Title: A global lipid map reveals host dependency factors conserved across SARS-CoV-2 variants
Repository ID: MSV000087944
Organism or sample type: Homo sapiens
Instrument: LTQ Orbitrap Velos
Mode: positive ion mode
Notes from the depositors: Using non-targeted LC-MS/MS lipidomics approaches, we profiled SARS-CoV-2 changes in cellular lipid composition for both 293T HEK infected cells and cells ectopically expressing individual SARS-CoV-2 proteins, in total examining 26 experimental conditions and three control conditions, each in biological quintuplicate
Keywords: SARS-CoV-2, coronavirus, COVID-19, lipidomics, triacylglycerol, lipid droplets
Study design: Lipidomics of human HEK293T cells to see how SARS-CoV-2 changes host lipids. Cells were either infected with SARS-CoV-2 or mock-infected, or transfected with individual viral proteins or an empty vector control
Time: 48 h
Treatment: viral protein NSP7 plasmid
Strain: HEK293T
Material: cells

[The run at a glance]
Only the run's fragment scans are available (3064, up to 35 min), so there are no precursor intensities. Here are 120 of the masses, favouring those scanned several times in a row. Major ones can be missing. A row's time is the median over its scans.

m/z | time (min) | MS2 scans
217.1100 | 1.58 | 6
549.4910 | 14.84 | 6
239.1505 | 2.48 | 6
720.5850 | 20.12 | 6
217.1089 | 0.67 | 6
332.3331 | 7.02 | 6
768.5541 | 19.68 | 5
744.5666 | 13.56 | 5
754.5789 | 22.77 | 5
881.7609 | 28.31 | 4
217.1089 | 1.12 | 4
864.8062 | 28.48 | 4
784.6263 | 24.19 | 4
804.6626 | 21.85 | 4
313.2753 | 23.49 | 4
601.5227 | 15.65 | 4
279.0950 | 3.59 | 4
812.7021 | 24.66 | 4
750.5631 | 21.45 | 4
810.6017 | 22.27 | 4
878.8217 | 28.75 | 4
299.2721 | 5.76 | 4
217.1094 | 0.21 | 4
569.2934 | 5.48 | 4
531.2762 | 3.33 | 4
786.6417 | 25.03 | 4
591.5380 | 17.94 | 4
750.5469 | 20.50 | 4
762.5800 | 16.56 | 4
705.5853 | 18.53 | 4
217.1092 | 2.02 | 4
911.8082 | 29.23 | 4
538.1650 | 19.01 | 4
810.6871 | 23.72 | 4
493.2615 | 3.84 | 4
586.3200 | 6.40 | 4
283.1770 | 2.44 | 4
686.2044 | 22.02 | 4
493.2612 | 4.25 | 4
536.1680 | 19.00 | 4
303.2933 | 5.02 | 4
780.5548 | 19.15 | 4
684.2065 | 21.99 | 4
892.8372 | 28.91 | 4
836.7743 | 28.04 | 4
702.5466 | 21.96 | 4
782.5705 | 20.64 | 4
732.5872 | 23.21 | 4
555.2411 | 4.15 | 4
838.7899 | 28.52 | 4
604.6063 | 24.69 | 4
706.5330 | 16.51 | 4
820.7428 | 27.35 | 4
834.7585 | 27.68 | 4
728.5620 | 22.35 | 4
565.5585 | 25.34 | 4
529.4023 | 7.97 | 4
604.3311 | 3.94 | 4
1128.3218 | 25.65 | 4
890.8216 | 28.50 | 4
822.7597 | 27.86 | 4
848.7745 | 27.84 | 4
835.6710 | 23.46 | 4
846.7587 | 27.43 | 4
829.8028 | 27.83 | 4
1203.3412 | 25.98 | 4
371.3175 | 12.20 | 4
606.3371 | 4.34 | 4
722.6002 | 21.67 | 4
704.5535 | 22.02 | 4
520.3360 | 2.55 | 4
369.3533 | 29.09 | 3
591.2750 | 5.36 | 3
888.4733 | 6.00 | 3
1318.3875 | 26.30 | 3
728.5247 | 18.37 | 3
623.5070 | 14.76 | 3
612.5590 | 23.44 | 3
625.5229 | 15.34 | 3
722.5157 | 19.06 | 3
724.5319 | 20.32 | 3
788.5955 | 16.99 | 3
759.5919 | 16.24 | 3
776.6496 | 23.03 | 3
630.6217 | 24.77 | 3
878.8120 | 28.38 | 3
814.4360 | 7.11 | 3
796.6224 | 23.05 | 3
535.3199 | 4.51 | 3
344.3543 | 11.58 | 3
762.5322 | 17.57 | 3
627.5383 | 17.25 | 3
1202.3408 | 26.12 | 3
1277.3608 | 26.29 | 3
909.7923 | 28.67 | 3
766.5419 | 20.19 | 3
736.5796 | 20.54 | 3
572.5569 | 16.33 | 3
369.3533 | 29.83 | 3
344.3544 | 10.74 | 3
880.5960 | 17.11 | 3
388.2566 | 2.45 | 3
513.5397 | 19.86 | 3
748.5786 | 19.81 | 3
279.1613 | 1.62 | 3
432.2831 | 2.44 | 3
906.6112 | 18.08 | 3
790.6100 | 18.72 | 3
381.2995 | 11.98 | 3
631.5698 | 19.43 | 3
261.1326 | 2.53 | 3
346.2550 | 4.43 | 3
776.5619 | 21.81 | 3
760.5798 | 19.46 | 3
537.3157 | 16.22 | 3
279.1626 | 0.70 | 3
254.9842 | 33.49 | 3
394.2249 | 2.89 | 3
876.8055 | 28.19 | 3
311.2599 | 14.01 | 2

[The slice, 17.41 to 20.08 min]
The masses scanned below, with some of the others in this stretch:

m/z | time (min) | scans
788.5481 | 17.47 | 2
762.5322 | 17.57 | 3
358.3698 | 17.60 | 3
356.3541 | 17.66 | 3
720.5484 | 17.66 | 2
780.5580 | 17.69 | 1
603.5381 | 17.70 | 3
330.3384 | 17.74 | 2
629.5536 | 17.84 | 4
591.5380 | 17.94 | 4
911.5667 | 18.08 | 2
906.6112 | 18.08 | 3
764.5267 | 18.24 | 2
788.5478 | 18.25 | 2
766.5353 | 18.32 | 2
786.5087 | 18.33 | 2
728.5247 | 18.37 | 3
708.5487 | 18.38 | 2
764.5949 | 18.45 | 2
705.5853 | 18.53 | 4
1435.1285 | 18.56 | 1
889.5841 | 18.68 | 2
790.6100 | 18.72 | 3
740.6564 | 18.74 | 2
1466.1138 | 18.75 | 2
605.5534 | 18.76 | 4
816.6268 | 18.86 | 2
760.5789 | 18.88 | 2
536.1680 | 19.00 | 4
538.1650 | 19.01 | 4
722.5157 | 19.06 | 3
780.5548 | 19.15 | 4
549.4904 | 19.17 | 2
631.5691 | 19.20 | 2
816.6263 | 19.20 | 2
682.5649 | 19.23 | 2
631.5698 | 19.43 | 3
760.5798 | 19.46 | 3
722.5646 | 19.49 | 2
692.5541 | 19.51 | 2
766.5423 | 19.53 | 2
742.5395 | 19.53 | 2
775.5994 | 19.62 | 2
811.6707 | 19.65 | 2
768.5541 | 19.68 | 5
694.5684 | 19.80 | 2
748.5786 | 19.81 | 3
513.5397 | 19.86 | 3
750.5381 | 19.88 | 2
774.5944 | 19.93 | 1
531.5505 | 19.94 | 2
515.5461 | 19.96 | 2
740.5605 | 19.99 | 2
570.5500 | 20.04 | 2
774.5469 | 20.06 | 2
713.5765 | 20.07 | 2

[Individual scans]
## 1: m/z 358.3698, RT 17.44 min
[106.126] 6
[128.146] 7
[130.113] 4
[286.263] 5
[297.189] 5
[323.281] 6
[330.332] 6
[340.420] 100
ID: The ion is C22H48NO2+. This scan alone may not settle the call.

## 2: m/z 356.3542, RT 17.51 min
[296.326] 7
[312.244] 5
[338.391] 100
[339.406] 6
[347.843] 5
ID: The ion is C22H46NO2+. Some main peaks are unassigned, so the spectrum may be mixed.

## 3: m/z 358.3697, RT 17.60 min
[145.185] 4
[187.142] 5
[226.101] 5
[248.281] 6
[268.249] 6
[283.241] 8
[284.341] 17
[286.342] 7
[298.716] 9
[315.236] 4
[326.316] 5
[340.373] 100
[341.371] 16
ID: Tentative composition C22H48NO2+.

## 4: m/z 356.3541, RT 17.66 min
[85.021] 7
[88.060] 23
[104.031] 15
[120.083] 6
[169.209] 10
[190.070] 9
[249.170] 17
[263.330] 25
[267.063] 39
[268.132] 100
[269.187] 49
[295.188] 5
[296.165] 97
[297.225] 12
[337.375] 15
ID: The ion is C22H46NO2+. Some main peaks are unassigned, so the spectrum may be mixed.

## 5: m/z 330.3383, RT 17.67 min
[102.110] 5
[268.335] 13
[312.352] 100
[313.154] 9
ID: Tentative composition C20H44NO2+. Some main peaks are unassigned, so the spectrum may be mixed.

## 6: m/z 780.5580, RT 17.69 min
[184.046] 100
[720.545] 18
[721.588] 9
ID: Tentative composition C44H79NO8P+.

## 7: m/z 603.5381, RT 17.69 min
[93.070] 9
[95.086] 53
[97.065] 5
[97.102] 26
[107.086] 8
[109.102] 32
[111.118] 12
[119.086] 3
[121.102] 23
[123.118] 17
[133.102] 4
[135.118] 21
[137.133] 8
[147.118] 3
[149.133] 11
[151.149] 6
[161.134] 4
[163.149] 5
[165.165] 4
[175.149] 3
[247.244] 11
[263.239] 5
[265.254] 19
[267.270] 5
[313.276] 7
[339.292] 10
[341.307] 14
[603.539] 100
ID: Likely formula C39H72O5 ([M+H-H2O]+, ion C39H71O4+). Likely class: Glycerolipids.
Peaks: 93.070 = C7H9+ | 95.086 = C7H11+ | 97.065 = C6H9O+ | 97.102 = C7H13+ | 107.086 = C8H11+ | 109.102 = C8H13+ | 111.118 = C8H15+ | 119.086 = C9H11+ | 121.102 = C9H13+ | 123.118 = C9H15+ | 133.102 = C10H13+ | 135.118 = C10H15+ | 137.133 = C10H17+ | 147.118 = C11H15+ | 149.133 = C11H17+ | 151.149 = C11H19+ | 161.134 = C12H17+ | 163.149 = C12H19+ | 165.165 = C12H21+ | 175.149 = C13H19+ | 247.244 = C18H31+ | 263.239 = C18H31O+ | 265.254 = C18H33O+ | 267.270 = C18H35O+ | 313.276 = C19H37O3+ | 339.292 = C21H39O3+ | 341.307 = C21H41O3+ | 603.539 = C39H71O4+ (precursor)

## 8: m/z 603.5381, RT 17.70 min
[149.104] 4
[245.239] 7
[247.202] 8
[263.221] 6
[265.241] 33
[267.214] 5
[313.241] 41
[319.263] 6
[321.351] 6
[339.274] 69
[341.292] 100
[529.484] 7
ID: Tentative composition C39H71O4+. Some main peaks are unassigned, so the spectrum may be mixed.

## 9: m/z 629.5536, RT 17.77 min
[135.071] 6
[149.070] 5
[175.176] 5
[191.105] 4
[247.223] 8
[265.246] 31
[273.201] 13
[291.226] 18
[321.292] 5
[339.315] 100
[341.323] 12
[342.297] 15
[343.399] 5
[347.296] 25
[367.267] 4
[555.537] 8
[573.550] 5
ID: Tentative composition C41H73O4+. This scan alone may not settle the call. Some main peaks are unassigned, so the spectrum may be mixed.

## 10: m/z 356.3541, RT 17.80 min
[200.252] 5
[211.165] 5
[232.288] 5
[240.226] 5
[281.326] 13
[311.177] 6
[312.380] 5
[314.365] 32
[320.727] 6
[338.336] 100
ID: The ion is C22H46NO2+. Some main peaks are unassigned, so the spectrum may be mixed.

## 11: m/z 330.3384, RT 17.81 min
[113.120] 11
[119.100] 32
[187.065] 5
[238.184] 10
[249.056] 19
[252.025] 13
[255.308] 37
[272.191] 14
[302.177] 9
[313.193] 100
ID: Tentative composition C20H44NO2+. Some main peaks are unassigned, so the spectrum may be mixed.

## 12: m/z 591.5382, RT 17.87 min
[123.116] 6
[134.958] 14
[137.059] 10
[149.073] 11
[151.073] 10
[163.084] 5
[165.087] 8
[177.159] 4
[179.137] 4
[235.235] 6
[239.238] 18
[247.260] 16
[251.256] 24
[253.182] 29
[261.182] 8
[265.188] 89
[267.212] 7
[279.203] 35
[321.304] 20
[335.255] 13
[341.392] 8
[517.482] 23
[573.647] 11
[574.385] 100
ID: Tentative composition C38H71O4+. This scan alone may not settle the call. Some main peaks are unassigned, so the spectrum may be mixed.

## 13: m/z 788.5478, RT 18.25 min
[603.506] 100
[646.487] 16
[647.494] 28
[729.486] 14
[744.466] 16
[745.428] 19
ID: Tentative composition C42H79NO10P+.
Peaks: 603.506 = C41H65NO2+• | 646.487 = C35H69NO7P+ loss of C7H10O3 | 647.494 = C39H67O7+

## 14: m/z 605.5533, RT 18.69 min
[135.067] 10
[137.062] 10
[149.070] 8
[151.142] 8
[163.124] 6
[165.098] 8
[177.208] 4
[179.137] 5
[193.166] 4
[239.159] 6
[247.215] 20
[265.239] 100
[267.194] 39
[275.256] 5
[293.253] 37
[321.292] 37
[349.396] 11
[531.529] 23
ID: Tentative composition C39H73O4+. This scan alone may not settle the call. Some main peaks are unassigned, so the spectrum may be mixed.

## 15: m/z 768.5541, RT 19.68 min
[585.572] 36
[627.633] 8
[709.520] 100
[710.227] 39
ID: Tentative composition C41H80NNaO8P+. Likely class: Glycerophospholipids. This scan alone may not settle the call.

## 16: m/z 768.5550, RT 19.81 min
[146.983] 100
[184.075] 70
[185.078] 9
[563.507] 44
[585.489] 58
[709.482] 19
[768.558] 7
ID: Likely formula C41H80NO8P ([M+Na]+, ion C41H80NNaO8P+). Likely class: Glycerophospholipids.
Peaks: 146.983 = C2H5NaO4P+ | 563.507 = C36H67O4+ | 709.482 = C38H71NaO8P+ loss of C3H9N | 768.558 = C41H80NNaO8P+ (precursor)

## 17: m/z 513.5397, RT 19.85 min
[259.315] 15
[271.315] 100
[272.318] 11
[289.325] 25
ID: Likely inorganic or metal-containing ion. This scan alone may not settle the call.

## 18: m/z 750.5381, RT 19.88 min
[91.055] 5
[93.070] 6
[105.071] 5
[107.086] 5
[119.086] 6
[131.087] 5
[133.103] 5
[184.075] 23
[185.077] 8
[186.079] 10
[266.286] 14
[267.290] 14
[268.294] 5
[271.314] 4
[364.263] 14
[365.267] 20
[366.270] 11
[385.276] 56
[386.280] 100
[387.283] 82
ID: By mass alone: 133.103 C10H13+, 131.087 C10H11+, 119.086 C9H11+, 107.086 C8H11+, 105.071 C8H9+, 93.070 C7H9+, 91.055 C7H7+. No confident formula. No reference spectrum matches.

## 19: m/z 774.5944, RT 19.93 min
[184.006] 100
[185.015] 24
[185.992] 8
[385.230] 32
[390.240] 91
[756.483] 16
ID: Tentative composition C46H80NO8+. This scan alone may not settle the call. Some main peaks are unassigned, so the spectrum may be mixed.

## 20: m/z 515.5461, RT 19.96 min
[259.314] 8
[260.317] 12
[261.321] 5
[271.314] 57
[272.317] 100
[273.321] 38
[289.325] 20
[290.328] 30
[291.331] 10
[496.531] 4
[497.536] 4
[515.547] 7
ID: Likely inorganic or metal-containing ion. This scan alone may not settle the call.

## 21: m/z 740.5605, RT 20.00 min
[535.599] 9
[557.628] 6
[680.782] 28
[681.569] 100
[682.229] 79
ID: Tentative composition C40H80NNaO7P+. This scan alone may not settle the call. Some main peaks are unassigned, so the spectrum may be mixed.

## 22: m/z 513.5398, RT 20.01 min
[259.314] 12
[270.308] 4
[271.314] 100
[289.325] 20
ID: Likely inorganic or metal-containing ion. This scan alone may not settle the call.

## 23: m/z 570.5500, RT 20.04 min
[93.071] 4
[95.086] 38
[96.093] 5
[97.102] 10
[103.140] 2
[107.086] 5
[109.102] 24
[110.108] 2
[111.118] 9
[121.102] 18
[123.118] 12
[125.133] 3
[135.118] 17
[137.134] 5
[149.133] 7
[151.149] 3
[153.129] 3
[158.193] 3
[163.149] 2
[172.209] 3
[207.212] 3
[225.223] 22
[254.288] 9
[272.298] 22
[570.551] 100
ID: By mass alone: 163.149 C12H19+, 153.129 C10H17O+, 151.149 C11H19+, 149.133 C11H17+, 137.134 C10H17+, 135.118 C10H15+, 125.133 C9H17+, 123.118 C9H15+, 121.102 C9H13+, 111.118 C8H15+, 109.102 C8H13+, 107.086 C8H11+, 97.102 C7H13+, 95.086 C7H11+, 93.071 C7H9+. No confident formula. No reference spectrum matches.

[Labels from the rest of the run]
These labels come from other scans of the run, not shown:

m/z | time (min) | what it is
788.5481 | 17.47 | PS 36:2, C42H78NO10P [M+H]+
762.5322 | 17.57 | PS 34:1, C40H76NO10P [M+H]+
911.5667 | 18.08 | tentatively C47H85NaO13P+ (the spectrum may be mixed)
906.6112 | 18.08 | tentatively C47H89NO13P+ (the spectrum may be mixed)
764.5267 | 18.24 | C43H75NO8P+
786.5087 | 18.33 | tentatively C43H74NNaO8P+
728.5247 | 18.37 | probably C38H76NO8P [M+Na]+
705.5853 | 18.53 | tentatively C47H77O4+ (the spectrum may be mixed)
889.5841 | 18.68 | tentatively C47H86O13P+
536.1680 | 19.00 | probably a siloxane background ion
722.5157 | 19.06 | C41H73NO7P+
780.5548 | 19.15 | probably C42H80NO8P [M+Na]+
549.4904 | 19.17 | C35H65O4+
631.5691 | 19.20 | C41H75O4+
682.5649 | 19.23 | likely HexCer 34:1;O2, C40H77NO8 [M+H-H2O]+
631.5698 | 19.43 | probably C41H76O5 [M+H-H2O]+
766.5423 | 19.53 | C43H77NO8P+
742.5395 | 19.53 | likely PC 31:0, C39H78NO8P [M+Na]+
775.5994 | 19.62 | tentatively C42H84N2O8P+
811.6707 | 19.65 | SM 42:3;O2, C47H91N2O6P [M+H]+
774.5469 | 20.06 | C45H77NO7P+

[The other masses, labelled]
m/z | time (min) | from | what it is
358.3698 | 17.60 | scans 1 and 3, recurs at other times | probably C22H48NO2+ (perhaps background, or a peak's tail)
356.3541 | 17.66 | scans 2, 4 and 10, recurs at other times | probably C22H46NO2+ (the spectrum may be mixed) (perhaps background, or a peak's tail)
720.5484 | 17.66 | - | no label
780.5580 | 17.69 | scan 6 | tentatively C44H79NO8P+
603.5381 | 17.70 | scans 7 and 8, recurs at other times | probably C39H72O5 [M+H-H2O]+ (perhaps background, or a peak's tail)
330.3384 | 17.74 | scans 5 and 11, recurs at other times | tentatively C20H44NO2+ (the spectrum may be mixed) (perhaps background, or a peak's tail)
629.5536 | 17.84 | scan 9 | tentatively C41H73O4+ (the spectrum may be mixed)
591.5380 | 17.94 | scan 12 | tentatively C38H71O4+ (the spectrum may be mixed)
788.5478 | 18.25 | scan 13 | tentatively C42H79NO10P+
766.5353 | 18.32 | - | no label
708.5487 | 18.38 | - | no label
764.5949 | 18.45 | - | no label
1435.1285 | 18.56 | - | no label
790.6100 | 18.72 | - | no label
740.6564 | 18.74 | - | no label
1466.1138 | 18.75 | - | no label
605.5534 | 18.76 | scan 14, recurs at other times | tentatively C39H73O4+ (the spectrum may be mixed) (perhaps background, or a peak's tail)
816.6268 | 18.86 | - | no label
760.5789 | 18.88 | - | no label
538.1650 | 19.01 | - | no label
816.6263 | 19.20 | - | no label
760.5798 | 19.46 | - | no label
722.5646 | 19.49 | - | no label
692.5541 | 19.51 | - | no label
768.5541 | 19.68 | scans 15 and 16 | probably C41H80NO8P [M+Na]+
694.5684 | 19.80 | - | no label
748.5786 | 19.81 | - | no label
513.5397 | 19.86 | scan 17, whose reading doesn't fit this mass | no label
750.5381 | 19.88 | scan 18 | no label
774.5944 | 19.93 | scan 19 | tentatively C46H80NO8+ (the spectrum may be mixed)
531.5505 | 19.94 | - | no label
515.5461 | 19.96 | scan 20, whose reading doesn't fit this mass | no label
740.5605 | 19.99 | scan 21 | tentatively C40H80NNaO7P+ (the spectrum may be mixed)
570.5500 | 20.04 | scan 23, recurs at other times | no label (perhaps background, or a peak's tail)
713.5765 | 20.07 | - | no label